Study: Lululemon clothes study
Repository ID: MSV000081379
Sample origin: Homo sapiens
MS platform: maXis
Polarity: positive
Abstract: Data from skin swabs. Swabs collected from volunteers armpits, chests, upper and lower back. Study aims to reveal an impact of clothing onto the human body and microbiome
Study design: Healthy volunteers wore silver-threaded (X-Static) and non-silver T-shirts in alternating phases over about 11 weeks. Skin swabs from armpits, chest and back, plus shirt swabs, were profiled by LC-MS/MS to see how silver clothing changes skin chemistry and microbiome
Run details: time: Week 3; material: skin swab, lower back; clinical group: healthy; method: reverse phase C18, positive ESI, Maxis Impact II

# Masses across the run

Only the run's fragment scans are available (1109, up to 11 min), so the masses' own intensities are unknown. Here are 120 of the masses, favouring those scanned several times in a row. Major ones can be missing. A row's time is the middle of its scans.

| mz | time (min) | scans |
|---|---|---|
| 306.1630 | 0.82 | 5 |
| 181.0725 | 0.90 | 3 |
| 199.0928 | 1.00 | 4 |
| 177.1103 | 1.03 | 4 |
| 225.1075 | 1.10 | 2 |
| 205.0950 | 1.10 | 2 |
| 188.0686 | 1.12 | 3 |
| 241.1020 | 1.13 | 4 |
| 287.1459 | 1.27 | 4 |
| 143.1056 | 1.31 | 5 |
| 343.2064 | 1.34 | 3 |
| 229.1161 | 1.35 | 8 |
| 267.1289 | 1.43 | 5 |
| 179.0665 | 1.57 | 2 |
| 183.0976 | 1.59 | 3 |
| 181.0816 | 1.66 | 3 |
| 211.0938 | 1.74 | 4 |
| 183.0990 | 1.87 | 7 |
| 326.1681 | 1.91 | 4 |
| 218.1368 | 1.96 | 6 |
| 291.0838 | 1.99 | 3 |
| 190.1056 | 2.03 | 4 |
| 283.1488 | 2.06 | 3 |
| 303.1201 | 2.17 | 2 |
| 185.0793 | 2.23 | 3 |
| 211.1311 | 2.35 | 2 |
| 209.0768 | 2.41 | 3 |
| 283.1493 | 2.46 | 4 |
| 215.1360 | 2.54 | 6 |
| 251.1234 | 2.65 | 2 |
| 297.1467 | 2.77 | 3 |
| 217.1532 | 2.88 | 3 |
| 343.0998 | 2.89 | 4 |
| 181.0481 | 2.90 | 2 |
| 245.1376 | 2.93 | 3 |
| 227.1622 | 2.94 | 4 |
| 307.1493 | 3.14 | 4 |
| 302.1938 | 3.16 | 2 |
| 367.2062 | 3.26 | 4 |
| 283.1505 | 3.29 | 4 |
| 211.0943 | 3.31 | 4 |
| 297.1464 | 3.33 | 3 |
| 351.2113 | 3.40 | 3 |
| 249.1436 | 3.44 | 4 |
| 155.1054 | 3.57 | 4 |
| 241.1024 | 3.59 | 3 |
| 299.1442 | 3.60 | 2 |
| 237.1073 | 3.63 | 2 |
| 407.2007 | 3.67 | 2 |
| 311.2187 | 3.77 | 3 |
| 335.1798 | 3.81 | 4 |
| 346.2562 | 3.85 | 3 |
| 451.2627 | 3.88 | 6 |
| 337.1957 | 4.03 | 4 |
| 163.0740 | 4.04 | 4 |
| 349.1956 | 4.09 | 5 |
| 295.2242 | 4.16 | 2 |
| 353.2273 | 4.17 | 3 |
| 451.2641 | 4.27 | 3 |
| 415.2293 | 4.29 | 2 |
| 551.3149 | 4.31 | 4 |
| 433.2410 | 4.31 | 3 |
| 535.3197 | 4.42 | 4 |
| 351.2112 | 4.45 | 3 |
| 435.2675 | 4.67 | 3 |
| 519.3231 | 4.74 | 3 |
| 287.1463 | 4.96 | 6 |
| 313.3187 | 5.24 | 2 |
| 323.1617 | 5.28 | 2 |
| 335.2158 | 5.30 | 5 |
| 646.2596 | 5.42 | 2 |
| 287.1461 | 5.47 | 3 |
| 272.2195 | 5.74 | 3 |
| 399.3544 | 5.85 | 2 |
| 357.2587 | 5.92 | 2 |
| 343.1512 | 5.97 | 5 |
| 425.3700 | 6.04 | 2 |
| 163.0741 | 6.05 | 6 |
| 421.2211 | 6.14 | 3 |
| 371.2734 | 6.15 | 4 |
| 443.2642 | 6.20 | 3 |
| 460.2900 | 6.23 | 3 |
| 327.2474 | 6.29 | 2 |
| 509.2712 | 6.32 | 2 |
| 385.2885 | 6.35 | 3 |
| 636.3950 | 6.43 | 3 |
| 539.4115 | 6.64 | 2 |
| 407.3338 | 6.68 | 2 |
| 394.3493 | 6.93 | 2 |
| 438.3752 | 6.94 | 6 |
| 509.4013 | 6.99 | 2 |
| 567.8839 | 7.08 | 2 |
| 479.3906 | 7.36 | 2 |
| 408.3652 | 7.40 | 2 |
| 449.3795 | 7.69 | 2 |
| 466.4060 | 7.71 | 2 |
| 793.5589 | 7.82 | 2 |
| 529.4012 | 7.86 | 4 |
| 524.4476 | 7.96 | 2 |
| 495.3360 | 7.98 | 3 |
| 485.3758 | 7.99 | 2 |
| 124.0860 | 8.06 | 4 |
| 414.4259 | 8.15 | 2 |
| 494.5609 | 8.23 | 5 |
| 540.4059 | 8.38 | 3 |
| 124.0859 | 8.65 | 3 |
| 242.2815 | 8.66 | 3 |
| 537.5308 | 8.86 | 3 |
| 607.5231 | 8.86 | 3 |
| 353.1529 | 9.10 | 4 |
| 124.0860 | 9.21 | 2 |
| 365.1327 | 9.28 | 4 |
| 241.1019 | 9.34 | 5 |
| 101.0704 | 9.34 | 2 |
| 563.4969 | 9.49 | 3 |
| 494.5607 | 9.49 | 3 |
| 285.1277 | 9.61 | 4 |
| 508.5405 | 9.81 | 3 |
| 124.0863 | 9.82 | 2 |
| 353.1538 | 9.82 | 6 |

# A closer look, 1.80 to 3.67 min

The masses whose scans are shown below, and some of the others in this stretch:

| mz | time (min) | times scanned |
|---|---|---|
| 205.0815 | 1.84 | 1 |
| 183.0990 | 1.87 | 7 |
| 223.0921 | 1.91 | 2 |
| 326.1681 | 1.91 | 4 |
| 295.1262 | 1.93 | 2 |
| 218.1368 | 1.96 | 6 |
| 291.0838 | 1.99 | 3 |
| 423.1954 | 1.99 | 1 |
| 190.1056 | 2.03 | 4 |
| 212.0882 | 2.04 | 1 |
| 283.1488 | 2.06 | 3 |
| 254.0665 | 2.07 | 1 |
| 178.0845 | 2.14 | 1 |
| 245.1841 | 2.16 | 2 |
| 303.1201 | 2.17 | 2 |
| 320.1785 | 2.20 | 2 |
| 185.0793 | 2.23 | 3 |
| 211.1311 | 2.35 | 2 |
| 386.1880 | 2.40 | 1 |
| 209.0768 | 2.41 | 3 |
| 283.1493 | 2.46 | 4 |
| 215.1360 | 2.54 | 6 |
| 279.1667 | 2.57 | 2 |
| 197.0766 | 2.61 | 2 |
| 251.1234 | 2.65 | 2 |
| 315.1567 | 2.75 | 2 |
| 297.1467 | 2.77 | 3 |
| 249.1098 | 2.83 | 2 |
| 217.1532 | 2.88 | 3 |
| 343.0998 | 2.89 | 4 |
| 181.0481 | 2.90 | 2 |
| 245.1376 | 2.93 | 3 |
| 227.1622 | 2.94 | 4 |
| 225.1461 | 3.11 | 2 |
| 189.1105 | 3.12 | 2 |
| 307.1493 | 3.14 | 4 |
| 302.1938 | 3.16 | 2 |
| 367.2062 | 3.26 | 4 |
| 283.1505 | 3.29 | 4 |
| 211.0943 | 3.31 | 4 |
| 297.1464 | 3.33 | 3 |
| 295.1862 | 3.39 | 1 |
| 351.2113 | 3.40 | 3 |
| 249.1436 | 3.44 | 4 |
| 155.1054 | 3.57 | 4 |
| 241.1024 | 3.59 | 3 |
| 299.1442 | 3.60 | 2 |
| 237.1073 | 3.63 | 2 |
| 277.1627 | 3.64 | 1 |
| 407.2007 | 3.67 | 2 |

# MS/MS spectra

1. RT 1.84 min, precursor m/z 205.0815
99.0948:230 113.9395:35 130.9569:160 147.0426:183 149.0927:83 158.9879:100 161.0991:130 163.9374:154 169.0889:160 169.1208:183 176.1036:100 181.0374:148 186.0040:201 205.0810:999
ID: The ion is C10H14NaO3+. Another ion of the same compound would help confirm this. Much of the strong signal is not assigned to this ion.

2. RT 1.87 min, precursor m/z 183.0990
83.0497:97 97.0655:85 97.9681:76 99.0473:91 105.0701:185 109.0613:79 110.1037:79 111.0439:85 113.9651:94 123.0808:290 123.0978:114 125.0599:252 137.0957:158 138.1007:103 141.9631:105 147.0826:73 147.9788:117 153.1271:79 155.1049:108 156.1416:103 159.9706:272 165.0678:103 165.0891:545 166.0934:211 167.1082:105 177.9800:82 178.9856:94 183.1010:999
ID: Ion formula probably C10H15O3+. Possibly formed in the source.

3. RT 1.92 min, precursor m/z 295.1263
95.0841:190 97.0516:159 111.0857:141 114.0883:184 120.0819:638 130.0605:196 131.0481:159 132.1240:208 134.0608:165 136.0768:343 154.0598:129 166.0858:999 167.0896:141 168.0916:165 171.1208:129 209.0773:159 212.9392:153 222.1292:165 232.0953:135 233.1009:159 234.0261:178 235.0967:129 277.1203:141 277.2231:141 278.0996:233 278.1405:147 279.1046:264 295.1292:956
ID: Ion C14H19N2O5+, likely [M+H]+ of C14H18N2O5; structure open. Likely class: Carboxylic acids and derivatives.
Possible structures for C14H18N2O5 [M+H]+ (probability):
Glutamylphenylalanine, NC(CCC(=O)NC(Cc1ccccc1)C(=O)O)C(=O)O, p=35%
CC(=O)NC(CO)C(=O)NC(Cc1ccccc1)C(=O)O, p=4%
Gaburedin A, O=C(O)CCCNC(=O)NC(Cc1ccccc1)C(=O)O, p=3%
other, p=58%
Peak assignments:
295.1292 = precursor
278.0996 = C14H16NO5+ (NH3 lost)
277.1203 = C14H17N2O4+ (H2O lost)
235.0967 = C13H15O4+ (CH4N2O lost)
232.0953 = C13H14NO3+ (CH5NO2 lost)
166.0858 = C9H12NO2+
136.0768 = C8H10NO+
134.0608 = C8H8NO+
131.0481 = C9H7O+
120.0819 = C8H10N+
95.0841 = C7H11+

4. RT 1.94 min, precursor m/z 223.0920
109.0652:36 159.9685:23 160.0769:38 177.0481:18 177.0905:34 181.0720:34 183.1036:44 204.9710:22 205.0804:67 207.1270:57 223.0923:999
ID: Ion formula probably C10H16NaO4+. Another ion of the same compound would help confirm this.

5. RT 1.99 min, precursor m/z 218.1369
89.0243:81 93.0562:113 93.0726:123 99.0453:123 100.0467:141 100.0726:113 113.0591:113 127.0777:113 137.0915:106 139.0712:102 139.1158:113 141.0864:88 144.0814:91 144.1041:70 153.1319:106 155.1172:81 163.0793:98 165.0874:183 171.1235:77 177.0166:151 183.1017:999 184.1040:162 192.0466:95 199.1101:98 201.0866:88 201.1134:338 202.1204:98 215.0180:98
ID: Ion formula probably C10H20NO4+.
Peak assignments:
201.1134 = C10H17O4+ (NH3 lost)
183.1017 = C10H15O3+ (H2O + NH3 lost)
113.0591 = C6H9O2+
99.0453 = C5H7O2+
93.0562 = C3H9O3+
89.0243 = C3H5O3+

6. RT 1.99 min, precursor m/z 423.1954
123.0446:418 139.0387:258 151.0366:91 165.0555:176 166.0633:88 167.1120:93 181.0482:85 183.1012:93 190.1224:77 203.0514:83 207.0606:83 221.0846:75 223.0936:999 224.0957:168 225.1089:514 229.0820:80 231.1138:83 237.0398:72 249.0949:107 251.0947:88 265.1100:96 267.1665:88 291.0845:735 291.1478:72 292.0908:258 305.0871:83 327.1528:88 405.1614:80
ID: Ion formula probably C20H32NaO8+. A better scan would help confirm this.
Peak assignments:
291.0845 = C13H16NaO6+
265.1100 = C14H17O5+
237.0398 = C9H10NaO6+
229.0820 = C12H14NaO3+
225.1089 = C10H18NaO4+
223.0936 = C10H16NaO4+
207.0606 = C9H12NaO4+
165.0555 = C9H9O3+
151.0366 = C6H8NaO3+
139.0387 = C7H7O3+
123.0446 = C7H7O2+

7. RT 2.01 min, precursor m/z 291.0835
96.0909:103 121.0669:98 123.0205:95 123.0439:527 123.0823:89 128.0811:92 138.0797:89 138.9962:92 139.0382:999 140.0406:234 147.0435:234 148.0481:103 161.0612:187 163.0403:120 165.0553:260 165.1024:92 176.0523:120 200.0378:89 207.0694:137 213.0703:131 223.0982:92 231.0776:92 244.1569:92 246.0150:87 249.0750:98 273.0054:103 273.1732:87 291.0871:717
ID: Ion formula probably C15H15O6+.
Possible structures for C15H14O6 [M+H]+ (probability):
epicatechin, Oc1cc(O)c2c(c1)OC(c1ccc(O)c(O)c1)C(O)C2, p=26%
3`,4,4`,5,7-Pentahydroxyflavan, Oc1cc(O)c2c(c1)OC(c1ccc(O)c(O)c1)CC2O, p=5%
2-(2,3-dihydroxyphenyl)-3,4-dihydro-2H-chromene-3,5,7-triol, Oc1cc(O)c2c(c1)OC(c1cccc(O)c1O)C(O)C2, p=5%
other, p=64%
Peak assignments:
291.0871 = precursor
249.0750 = C13H13O5+ (C2H2O lost)
165.0553 = C9H9O3+
163.0403 = C9H7O3+
161.0612 = C10H9O2+
147.0435 = C9H7O2+
139.0382 = C7H7O3+
123.0823 = C8H11O+
123.0439 = C7H7O2+

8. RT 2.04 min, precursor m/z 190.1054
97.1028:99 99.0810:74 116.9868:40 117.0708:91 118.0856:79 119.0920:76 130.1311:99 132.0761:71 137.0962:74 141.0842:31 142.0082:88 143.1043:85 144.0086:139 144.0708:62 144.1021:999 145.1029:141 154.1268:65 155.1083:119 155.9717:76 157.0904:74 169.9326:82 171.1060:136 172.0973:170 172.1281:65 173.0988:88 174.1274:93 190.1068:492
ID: Ion formula probably C8H16NO4+. Likely class: Carboxylic acids and derivatives.
Peak assignments:
190.1068 = precursor
172.0973 = C8H14NO3+ (H2O lost)
144.1021 = C7H14NO2+ (CH2O2 lost)
118.0856 = C5H12NO2+ (C3H4O2 lost)
99.0810 = C6H11O+ (C2H5NO3 lost)
97.1028 = C7H13+ (CH3NO4 lost)

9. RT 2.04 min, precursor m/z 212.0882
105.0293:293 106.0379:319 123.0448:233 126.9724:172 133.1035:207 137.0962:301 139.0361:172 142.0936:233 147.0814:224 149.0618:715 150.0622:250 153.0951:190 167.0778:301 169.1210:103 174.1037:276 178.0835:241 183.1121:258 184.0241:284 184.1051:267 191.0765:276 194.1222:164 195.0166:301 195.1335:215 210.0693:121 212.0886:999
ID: The ion is C8H15NNaO4+. Another ion of the same compound would help confirm this. Much of the strong signal is not assigned to this ion.

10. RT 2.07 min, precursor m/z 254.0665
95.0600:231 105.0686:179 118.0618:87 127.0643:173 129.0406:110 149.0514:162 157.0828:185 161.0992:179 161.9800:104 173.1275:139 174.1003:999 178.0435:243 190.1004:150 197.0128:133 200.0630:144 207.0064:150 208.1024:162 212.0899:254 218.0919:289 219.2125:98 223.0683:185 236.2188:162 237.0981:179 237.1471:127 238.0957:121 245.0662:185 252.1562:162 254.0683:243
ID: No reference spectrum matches. No confident formula. Mass differences fit HCl to 218.0919, HPO3 to 174.1003.

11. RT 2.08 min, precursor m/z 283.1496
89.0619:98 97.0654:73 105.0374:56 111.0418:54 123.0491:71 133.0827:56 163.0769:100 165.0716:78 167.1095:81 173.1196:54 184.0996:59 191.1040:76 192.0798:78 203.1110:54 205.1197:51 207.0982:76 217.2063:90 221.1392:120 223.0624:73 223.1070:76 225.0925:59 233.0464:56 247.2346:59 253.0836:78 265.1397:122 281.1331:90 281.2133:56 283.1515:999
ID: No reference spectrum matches. Formula candidates: C10H23N2O7+, score 0.14. Mass differences fit H2O to 265.1397.

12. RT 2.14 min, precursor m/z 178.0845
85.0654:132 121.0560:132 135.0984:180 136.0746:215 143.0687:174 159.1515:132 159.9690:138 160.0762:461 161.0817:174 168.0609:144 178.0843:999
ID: The ion is C10H12NO2+. A better scan would help confirm this.
Peak assignments:
178.0843 = precursor
160.0762 = C10H10NO+ (H2O lost)
136.0746 = C8H10NO+ (C2H2O lost)
85.0654 = C5H9O+ (C5H3NO lost)

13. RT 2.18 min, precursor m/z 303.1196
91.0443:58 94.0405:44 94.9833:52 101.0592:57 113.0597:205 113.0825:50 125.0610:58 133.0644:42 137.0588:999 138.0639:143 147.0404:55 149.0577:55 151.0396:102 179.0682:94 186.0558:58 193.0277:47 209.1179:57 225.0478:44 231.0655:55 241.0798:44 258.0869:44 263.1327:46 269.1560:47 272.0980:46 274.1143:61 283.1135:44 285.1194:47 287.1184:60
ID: The ion is C17H19O5+. A better scan would help confirm this.
Peak assignments:
231.0655 = C13H11O4+ (C4H8O lost)
151.0396 = C8H7O3+
137.0588 = C8H9O2+
133.0644 = C9H9O+
125.0610 = C7H9O2+
113.0597 = C6H9O2+
101.0592 = C5H9O2+

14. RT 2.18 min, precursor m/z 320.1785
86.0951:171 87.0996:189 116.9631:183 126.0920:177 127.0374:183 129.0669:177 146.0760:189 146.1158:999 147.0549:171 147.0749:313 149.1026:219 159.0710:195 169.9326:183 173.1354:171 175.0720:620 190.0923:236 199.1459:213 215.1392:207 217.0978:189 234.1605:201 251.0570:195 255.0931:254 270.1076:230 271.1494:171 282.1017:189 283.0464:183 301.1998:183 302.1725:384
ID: Ion formula probably C13H26N3O6+. A better scan would help confirm this.

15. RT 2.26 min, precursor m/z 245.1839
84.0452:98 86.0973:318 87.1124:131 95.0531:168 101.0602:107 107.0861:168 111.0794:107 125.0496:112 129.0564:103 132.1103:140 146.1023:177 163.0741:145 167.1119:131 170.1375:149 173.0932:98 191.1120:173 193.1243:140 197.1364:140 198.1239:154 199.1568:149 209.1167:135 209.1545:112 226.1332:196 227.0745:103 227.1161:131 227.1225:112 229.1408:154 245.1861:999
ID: The ion is C12H25N2O3+. A better scan would help confirm this. Much of the strong signal is not assigned to this ion.

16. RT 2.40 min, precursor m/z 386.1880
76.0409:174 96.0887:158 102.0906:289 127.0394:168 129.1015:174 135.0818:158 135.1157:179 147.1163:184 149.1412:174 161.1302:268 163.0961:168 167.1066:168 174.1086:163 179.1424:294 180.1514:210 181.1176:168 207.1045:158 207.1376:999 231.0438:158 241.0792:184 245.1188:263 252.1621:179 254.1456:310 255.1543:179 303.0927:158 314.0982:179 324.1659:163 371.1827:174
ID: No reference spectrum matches. Formula candidates: C21H28N3O2S+, score 0.24. Mass differences fit C5H8O4 to 254.1456. By mass alone: 149.1412 C5H17N4O+, 76.0409 C2H6NO2+.

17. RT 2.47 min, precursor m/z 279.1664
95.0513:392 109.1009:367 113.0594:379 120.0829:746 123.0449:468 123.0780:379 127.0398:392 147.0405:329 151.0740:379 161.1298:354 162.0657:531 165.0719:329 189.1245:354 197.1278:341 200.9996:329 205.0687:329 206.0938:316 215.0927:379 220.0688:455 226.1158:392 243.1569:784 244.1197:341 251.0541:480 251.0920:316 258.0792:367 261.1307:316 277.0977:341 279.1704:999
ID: Ion formula probably C15H23N2O3+. A better scan would help confirm this. Much of the strong signal is not assigned to this ion.

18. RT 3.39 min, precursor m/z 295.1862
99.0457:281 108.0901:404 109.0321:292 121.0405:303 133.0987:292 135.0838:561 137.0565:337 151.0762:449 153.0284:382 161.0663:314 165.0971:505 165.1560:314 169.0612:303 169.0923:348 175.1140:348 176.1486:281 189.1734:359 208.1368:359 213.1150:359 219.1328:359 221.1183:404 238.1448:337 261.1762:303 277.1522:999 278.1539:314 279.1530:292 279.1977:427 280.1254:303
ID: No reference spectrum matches. No confident formula. By mass alone: 99.0457 C5H7O2+.

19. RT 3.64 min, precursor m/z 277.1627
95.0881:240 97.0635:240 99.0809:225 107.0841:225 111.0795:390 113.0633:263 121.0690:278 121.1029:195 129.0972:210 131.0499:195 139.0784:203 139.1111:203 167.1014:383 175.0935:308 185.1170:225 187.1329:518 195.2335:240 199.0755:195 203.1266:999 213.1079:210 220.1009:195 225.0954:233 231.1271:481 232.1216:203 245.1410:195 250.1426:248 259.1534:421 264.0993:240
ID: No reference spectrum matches. No confident formula. Mass differences fit H2O to 259.1534. By mass alone: 121.1029 C9H13+.

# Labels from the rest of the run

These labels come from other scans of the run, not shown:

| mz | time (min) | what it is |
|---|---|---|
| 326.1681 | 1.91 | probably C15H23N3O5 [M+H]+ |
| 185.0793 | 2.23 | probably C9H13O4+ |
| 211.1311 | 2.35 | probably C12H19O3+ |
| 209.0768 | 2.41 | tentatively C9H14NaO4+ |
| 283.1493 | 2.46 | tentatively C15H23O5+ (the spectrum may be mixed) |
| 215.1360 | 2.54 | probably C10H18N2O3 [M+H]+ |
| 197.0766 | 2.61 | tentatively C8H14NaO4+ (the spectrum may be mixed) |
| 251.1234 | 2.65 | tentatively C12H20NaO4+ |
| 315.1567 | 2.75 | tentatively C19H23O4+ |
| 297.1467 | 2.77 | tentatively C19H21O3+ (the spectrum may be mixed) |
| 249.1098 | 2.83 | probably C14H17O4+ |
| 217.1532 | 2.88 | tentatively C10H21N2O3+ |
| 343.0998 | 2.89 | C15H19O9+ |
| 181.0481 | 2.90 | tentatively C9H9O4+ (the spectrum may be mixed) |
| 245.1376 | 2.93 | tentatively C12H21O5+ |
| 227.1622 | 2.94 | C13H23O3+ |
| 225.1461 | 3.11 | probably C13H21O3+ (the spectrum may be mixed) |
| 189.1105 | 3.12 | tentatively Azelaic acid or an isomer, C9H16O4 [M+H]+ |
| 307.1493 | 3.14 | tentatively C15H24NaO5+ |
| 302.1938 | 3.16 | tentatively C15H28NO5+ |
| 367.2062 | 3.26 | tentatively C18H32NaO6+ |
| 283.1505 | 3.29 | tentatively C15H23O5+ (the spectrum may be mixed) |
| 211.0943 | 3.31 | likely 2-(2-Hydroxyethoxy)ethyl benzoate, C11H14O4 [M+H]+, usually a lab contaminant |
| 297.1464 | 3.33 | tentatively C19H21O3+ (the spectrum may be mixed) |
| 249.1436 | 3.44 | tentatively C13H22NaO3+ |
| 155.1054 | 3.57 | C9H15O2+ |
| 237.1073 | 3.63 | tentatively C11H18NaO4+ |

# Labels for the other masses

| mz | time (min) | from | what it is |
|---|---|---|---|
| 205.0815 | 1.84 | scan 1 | probably C10H14NaO3+ (the spectrum may be mixed) |
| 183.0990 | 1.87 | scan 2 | tentatively C10H15O3+ |
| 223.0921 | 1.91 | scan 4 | tentatively C10H16NaO4+ |
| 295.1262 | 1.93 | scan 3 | probably C14H18N2O5 [M+H]+ |
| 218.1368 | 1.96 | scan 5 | tentatively C10H20NO4+ |
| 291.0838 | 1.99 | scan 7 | tentatively C15H15O6+ |
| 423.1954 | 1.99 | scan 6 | tentatively C20H32NaO8+ |
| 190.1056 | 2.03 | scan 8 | tentatively C8H16NO4+ |
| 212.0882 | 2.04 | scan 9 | probably C8H15NNaO4+ (the spectrum may be mixed) |
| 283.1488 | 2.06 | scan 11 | not assigned |
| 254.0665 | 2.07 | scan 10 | not assigned |
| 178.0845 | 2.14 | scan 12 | probably C10H12NO2+ |
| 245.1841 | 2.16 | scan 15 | probably C12H25N2O3+ (the spectrum may be mixed) |
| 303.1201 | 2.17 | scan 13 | probably C17H19O5+ |
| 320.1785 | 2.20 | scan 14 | tentatively C13H26N3O6+ |
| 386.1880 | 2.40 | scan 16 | not assigned |
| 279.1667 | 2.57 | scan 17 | tentatively C15H23N2O3+ (the spectrum may be mixed) |
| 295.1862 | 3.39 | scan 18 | not assigned |
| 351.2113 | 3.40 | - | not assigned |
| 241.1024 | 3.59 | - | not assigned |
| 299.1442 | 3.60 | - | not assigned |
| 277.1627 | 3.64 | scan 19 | not assigned |
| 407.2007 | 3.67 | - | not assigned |